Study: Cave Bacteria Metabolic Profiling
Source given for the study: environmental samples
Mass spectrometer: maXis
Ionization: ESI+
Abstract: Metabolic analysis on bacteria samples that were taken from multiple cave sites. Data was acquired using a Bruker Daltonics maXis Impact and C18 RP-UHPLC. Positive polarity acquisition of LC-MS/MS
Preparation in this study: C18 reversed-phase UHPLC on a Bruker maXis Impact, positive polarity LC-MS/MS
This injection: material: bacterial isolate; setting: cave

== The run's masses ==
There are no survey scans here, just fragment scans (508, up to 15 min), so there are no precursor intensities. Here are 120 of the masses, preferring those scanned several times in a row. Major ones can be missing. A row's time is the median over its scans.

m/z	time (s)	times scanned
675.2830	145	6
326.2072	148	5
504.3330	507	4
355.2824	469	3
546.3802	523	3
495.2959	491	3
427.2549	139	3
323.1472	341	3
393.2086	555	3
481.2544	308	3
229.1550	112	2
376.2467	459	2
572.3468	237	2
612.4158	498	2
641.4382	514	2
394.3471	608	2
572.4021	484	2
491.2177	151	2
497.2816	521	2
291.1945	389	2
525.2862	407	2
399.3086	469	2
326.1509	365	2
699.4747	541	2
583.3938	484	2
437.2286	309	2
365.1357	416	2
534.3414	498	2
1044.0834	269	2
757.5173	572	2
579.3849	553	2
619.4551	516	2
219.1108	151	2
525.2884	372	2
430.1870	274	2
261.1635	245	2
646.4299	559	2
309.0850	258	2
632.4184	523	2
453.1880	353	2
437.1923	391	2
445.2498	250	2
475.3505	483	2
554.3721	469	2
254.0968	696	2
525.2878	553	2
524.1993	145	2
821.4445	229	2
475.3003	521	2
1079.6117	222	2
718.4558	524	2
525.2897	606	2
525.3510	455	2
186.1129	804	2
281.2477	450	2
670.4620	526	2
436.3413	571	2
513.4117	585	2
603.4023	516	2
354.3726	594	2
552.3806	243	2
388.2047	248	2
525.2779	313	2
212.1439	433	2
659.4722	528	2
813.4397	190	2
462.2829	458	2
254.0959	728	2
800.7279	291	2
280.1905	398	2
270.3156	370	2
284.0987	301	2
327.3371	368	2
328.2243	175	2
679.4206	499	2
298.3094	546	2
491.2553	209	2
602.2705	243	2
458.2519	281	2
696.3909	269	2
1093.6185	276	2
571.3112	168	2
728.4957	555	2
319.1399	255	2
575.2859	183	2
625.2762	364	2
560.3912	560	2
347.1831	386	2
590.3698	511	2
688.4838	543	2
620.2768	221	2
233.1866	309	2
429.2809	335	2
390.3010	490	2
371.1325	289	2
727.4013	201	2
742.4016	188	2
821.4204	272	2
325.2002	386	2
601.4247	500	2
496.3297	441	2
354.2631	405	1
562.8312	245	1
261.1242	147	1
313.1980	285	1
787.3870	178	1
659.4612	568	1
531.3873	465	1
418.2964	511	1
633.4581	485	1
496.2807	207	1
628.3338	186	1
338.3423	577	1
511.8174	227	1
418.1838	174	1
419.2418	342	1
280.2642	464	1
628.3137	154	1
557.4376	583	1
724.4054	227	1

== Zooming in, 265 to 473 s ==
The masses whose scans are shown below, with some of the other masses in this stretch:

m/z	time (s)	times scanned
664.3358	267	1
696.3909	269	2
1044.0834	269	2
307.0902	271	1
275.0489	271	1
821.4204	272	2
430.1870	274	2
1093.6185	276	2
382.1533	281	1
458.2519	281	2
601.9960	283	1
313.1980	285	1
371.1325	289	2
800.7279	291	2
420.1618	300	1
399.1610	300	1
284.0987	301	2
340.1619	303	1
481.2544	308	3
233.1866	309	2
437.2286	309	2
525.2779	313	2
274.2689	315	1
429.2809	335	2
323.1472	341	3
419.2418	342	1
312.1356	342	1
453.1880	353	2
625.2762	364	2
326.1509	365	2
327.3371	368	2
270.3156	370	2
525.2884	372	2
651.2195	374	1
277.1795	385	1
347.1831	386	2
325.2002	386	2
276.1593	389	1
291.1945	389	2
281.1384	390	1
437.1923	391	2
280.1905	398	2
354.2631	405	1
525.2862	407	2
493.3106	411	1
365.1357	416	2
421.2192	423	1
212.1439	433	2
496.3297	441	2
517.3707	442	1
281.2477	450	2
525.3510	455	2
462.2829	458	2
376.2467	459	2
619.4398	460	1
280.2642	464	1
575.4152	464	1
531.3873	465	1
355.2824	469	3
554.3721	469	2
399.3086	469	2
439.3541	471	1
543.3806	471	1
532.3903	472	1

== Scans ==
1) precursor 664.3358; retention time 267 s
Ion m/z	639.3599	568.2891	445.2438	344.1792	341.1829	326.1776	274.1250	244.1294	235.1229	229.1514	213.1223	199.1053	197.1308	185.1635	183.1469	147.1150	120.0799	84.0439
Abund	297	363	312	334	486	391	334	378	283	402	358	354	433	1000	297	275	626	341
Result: Unassigned.

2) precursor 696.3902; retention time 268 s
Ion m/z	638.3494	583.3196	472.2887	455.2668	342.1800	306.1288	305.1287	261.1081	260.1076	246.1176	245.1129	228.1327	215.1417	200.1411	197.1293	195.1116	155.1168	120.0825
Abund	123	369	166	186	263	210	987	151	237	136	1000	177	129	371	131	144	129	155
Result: Not annotated.

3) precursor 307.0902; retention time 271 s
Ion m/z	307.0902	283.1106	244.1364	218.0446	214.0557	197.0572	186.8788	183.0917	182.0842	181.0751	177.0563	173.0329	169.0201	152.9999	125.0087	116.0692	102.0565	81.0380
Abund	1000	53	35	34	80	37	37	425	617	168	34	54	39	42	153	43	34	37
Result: Small ions: 116.0692 C5H10NO2+, 102.0565 C4H8NO2+.

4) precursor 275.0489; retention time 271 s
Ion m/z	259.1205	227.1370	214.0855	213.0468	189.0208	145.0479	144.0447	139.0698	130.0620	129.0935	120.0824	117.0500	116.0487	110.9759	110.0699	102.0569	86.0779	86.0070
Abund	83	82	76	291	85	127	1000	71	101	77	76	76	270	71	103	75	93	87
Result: Ion C13H11N2O3S+, likely [M+H]+ of C13H10N2O3S; structure open. This scan alone may not settle the call. (p = 0.76).
Ranked candidates for C13H10N2O3S [M+H]+: 35% Indolokine A4, O=C(C1=NC(C(=O)O)CS1)c1c[nH]c2ccccc12 | 65% other
Peak assignments: m/z 86.0070 C3H4NS+ | m/z 116.0487 C8H6N+ | m/z 144.0447 C9H6NO+ | m/z 213.0468 C12H9N2S+ loss of CH2O3

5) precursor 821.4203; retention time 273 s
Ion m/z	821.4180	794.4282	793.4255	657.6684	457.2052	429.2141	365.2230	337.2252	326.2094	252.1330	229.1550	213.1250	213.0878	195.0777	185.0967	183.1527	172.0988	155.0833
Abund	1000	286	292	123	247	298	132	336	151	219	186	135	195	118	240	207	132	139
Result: Ion C41H57N8O10+, likely [M+H]+ of C41H56N8O10; structure open. This scan alone may not settle the call. (p = 0.72).
Peak assignments: m/z 155.0833 C7H11N2O2+ | m/z 172.0988 C8H14NO3+ | m/z 185.0967 C13H13O+ | m/z 195.0777 C9H11N2O3+ | m/z 213.1250 C10H17N2O3+ | m/z 229.1550 C11H21N2O3+ | m/z 793.4255 C40H57N8O9+ loss of CO | m/z 821.4180 C41H57N8O10+ (precursor)

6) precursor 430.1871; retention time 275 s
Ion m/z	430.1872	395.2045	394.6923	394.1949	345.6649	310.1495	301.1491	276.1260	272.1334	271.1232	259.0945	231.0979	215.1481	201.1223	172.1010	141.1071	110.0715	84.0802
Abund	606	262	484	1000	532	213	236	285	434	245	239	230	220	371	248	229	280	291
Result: Small ions: 84.0802 C5H10N+. Commonly read as 84.0802 (lysine or pipecolate immonium), though other structures fit.

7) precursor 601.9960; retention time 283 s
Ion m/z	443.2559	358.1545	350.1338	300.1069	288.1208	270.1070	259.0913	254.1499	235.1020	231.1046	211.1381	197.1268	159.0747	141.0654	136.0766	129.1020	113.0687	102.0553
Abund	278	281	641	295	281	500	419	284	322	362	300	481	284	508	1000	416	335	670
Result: Small ions: 102.0553 C4H8NO2+.

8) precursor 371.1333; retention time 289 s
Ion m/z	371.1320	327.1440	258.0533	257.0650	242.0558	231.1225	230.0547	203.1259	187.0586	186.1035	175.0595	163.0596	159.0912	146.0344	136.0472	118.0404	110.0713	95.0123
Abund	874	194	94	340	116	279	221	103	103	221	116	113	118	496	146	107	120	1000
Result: Tentative formulas, best first: C18H19N4O5+ 0.13. Neutral losses: CO2 to 327.1440.

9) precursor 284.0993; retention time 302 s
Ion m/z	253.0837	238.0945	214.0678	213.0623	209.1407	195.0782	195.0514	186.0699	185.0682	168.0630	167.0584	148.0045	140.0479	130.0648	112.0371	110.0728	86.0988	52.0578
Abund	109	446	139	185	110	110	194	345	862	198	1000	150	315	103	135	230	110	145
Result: Ion formula probably C15H14N3O3+. This scan alone may not settle the call.

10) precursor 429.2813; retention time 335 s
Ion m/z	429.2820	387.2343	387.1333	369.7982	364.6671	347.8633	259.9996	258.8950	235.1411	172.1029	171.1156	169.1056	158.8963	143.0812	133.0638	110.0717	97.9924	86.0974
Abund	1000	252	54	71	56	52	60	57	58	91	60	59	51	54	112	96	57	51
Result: Neutral losses: C3H6 to 387.2343. Small ions: 86.0974 C5H12N+. Commonly read as 86.0974 (leucine or isoleucine immonium), though other structures fit.

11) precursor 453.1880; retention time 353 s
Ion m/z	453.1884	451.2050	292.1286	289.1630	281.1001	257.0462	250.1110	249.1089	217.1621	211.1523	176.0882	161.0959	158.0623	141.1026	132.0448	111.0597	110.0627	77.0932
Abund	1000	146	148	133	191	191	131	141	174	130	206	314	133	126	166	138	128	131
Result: Ion formula probably C24H30NaO7+. This ion alone may not settle the call.

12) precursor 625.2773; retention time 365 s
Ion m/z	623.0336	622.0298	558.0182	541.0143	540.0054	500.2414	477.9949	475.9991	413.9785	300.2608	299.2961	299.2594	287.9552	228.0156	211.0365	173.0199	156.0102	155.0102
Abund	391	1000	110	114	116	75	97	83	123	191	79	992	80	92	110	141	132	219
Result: Ion C24H51O14P2+, likely [M+H]+ of C24H50O14P2; structure open. Some main peaks are unassigned, so the spectrum may be mixed.

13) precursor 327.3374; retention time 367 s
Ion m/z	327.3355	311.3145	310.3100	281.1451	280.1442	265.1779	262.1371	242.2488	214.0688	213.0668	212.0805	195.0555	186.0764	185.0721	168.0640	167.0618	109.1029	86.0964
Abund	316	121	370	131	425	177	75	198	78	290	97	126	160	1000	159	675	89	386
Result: Ion formula C20H43N2O+; adduct and structure open. This scan alone may not settle the call. Some main peaks are unassigned, so the spectrum may be mixed.

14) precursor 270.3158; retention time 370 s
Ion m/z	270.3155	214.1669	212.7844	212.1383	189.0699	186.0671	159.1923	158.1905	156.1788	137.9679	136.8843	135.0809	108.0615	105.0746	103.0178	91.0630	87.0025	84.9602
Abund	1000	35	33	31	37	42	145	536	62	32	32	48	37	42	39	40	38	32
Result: Ion formula probably C18H40N+. (p = 0.84).
Peak assignments: m/z 158.1905 C10H24N+ | m/z 270.3155 C18H40N+ (precursor)

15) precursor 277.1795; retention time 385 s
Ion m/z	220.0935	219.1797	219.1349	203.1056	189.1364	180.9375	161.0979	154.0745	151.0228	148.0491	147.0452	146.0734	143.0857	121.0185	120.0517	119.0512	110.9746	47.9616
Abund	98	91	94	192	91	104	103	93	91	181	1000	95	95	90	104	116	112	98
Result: Ion formula probably C17H25O3+. (p = 0.84).
Peak assignments: m/z 143.0857 C11H11+ | m/z 147.0452 C9H7O2+ | m/z 161.0979 C11H13O+ | m/z 203.1056 C13H15O2+ loss of C4H10O

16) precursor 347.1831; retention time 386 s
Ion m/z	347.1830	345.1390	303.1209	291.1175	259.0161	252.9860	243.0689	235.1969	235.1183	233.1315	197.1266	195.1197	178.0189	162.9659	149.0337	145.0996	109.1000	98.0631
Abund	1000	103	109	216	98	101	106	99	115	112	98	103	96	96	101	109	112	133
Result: Ion formula probably C18H28NaO5+. This ion alone may not settle the call.

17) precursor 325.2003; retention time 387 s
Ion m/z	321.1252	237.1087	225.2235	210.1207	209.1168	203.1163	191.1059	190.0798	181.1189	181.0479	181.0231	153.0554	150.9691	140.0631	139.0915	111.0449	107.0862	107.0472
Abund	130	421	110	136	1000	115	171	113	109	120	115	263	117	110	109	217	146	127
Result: Ion C18H29O5+, likely [M+H]+ of C18H28O5; structure open. This scan alone may not settle the call. (p = 0.90).
Peak assignments: m/z 107.0862 C8H11+ | m/z 111.0449 C6H7O2+ | m/z 153.0554 C8H9O3+ | m/z 181.0479 C9H9O4+ | m/z 191.1059 C12H15O2+ | m/z 209.1168 C12H17O3+ | m/z 225.2235 C15H29O+ loss of C3O4

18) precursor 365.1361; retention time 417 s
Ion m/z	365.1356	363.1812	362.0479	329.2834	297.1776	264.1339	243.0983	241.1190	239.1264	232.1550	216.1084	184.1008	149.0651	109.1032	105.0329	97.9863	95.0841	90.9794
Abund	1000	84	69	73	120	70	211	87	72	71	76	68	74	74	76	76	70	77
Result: Ion formula probably C20H22NaO5+.

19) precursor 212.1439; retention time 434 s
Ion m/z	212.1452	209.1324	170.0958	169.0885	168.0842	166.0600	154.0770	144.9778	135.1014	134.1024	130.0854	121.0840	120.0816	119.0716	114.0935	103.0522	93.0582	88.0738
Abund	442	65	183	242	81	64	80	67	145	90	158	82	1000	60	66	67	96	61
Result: Ion C15H18N+, likely [M+H]+ of C15H17N; structure open. (p = 0.81).
Ranked candidates for C15H17N [M+H]+: 18% N-phenyl-4-propan-2-ylaniline, CC(C)c1ccc(Nc2ccccc2)cc1 | 3% N-phenyl-3-propan-2-ylaniline, CC(C)c1cccc(Nc2ccccc2)c1 | 79% other
Peak assignments: m/z 120.0816 C8H10N+ loss of C7H8 | m/z 170.0958 C12H12N+ loss of C3H6 | m/z 212.1452 C15H18N+ (precursor)

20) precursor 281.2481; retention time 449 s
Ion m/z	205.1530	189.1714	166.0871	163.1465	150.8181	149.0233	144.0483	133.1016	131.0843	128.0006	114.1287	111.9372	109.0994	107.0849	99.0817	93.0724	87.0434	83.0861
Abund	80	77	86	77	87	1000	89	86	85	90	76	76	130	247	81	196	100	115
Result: Ion formula probably C18H33O2+. Some main peaks are unassigned, so the spectrum may be mixed.

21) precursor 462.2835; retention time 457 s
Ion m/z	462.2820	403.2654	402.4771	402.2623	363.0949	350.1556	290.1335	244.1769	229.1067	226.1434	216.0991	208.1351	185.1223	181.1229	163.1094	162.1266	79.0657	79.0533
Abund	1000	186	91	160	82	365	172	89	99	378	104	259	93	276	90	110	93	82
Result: Neutral losses: C2H4O2 to 402.2623.

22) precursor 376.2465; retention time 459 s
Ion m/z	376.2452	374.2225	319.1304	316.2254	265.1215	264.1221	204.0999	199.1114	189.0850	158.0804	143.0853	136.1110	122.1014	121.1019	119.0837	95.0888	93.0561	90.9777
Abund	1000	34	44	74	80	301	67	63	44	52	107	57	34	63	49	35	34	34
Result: Ion formula probably C22H34NO4+. This scan alone may not settle the call. (p = 0.70).
Peak assignments: m/z 93.0561 C3H9O3+ | m/z 119.0837 C9H11+ | m/z 121.1019 C9H13+ | m/z 136.1110 C9H14N+ | m/z 143.0853 C11H11+ | m/z 158.0804 C7H12NO3+ | m/z 199.1114 C14H15O+ | m/z 204.0999 C12H14NO2+ | m/z 264.1221 C14H18NO4+ | m/z 316.2254 C20H30NO2+ loss of C2H4O2 | m/z 376.2452 C22H34NO4+ (precursor)

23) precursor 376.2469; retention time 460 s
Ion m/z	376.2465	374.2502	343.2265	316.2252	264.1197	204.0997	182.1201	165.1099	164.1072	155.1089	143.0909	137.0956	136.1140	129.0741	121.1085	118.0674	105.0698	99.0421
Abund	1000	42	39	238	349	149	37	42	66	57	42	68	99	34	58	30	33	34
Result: Ion formula probably C22H34NO4+. This scan alone may not settle the call.

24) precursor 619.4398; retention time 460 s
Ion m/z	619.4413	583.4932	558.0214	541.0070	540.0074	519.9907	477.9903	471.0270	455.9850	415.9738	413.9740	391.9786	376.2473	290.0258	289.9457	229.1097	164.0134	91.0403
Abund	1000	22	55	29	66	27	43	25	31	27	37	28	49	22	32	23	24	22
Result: Ion formula probably C31H64NaO10+. This ion alone may not settle the call.

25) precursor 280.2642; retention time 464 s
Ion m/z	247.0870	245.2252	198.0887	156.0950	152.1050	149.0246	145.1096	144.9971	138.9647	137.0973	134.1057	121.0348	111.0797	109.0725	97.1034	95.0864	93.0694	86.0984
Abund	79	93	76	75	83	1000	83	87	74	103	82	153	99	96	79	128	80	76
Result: Small ions: 95.0864 C7H11+, 86.0984 C5H12N+.

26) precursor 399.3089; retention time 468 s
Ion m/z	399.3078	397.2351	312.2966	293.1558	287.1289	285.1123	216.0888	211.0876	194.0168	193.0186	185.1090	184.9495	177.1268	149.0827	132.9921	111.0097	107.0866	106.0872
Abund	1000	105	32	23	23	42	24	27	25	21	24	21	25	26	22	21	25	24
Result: Small ions: 107.0866 C8H11+, 106.0872 C4H12NO2+.

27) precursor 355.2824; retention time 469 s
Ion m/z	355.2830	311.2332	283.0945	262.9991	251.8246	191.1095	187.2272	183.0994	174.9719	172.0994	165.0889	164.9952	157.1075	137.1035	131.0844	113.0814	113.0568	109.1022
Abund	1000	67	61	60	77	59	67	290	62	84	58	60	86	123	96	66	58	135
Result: Small ions: 109.1022 C8H13+.

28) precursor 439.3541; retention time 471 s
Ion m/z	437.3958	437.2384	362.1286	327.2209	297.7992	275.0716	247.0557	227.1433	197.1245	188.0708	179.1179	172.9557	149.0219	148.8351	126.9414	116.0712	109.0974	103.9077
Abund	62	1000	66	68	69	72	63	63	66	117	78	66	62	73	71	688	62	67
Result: Small ions: 116.0712 C5H10NO2+.

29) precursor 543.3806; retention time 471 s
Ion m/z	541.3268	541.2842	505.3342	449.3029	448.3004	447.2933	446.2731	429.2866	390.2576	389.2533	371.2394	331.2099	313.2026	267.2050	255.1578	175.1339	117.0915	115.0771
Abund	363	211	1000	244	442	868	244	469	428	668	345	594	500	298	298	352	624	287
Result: Small ions: 115.0771 C6H11O2+.

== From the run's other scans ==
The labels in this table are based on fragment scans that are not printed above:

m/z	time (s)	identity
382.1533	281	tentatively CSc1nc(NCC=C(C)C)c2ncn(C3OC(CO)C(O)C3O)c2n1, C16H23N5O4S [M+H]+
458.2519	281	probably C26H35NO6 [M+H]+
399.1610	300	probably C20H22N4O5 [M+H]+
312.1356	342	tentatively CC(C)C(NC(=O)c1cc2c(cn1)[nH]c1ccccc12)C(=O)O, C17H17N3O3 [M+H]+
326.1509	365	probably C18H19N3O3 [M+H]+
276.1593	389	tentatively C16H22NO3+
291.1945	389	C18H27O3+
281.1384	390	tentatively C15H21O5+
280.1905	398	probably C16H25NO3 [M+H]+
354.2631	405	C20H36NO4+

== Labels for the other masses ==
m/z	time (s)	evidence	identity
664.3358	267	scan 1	unknown
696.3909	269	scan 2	unknown
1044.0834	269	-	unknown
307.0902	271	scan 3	unknown
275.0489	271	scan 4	probably C13H10N2O3S [M+H]+
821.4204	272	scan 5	probably C41H56N8O10 [M+H]+
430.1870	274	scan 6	unknown
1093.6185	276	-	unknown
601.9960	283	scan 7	unknown
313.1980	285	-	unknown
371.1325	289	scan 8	unknown
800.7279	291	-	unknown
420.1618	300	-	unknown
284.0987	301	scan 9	tentatively C15H14N3O3+
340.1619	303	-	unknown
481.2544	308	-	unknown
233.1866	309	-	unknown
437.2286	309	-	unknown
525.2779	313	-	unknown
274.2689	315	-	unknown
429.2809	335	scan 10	unknown
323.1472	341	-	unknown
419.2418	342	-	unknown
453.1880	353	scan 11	tentatively C24H30NaO7+
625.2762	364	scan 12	probably C24H50O14P2 [M+H]+ (the spectrum may be mixed)
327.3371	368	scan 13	probably C20H43N2O+ (the spectrum may be mixed)
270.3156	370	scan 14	tentatively C18H40N+
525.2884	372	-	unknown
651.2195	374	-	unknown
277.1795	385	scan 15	tentatively C17H25O3+
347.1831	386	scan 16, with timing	probably [M+Na]+ of the molecule that gives 325.2002 (C18H28O5)
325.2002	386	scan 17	probably C18H28O5 [M+H]+
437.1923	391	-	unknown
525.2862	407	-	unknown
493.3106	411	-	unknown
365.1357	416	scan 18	tentatively C20H22NaO5+
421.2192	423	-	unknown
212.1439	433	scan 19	probably C15H17N [M+H]+
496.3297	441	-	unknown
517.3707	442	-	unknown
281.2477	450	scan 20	tentatively C18H33O2+ (the spectrum may be mixed)
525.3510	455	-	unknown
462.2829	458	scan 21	unknown
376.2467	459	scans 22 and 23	tentatively C22H34NO4+
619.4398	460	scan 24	tentatively C31H64NaO10+
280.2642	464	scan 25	unknown
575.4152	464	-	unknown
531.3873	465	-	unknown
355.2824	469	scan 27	unknown
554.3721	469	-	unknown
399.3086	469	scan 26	unknown
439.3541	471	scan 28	unknown
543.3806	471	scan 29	unknown
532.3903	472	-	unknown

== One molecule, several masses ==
- At 386 s, 2 masses probably come from one molecule, C18H28O5: 325.2002 [M+H]+ and 347.1831 [M+Na]+.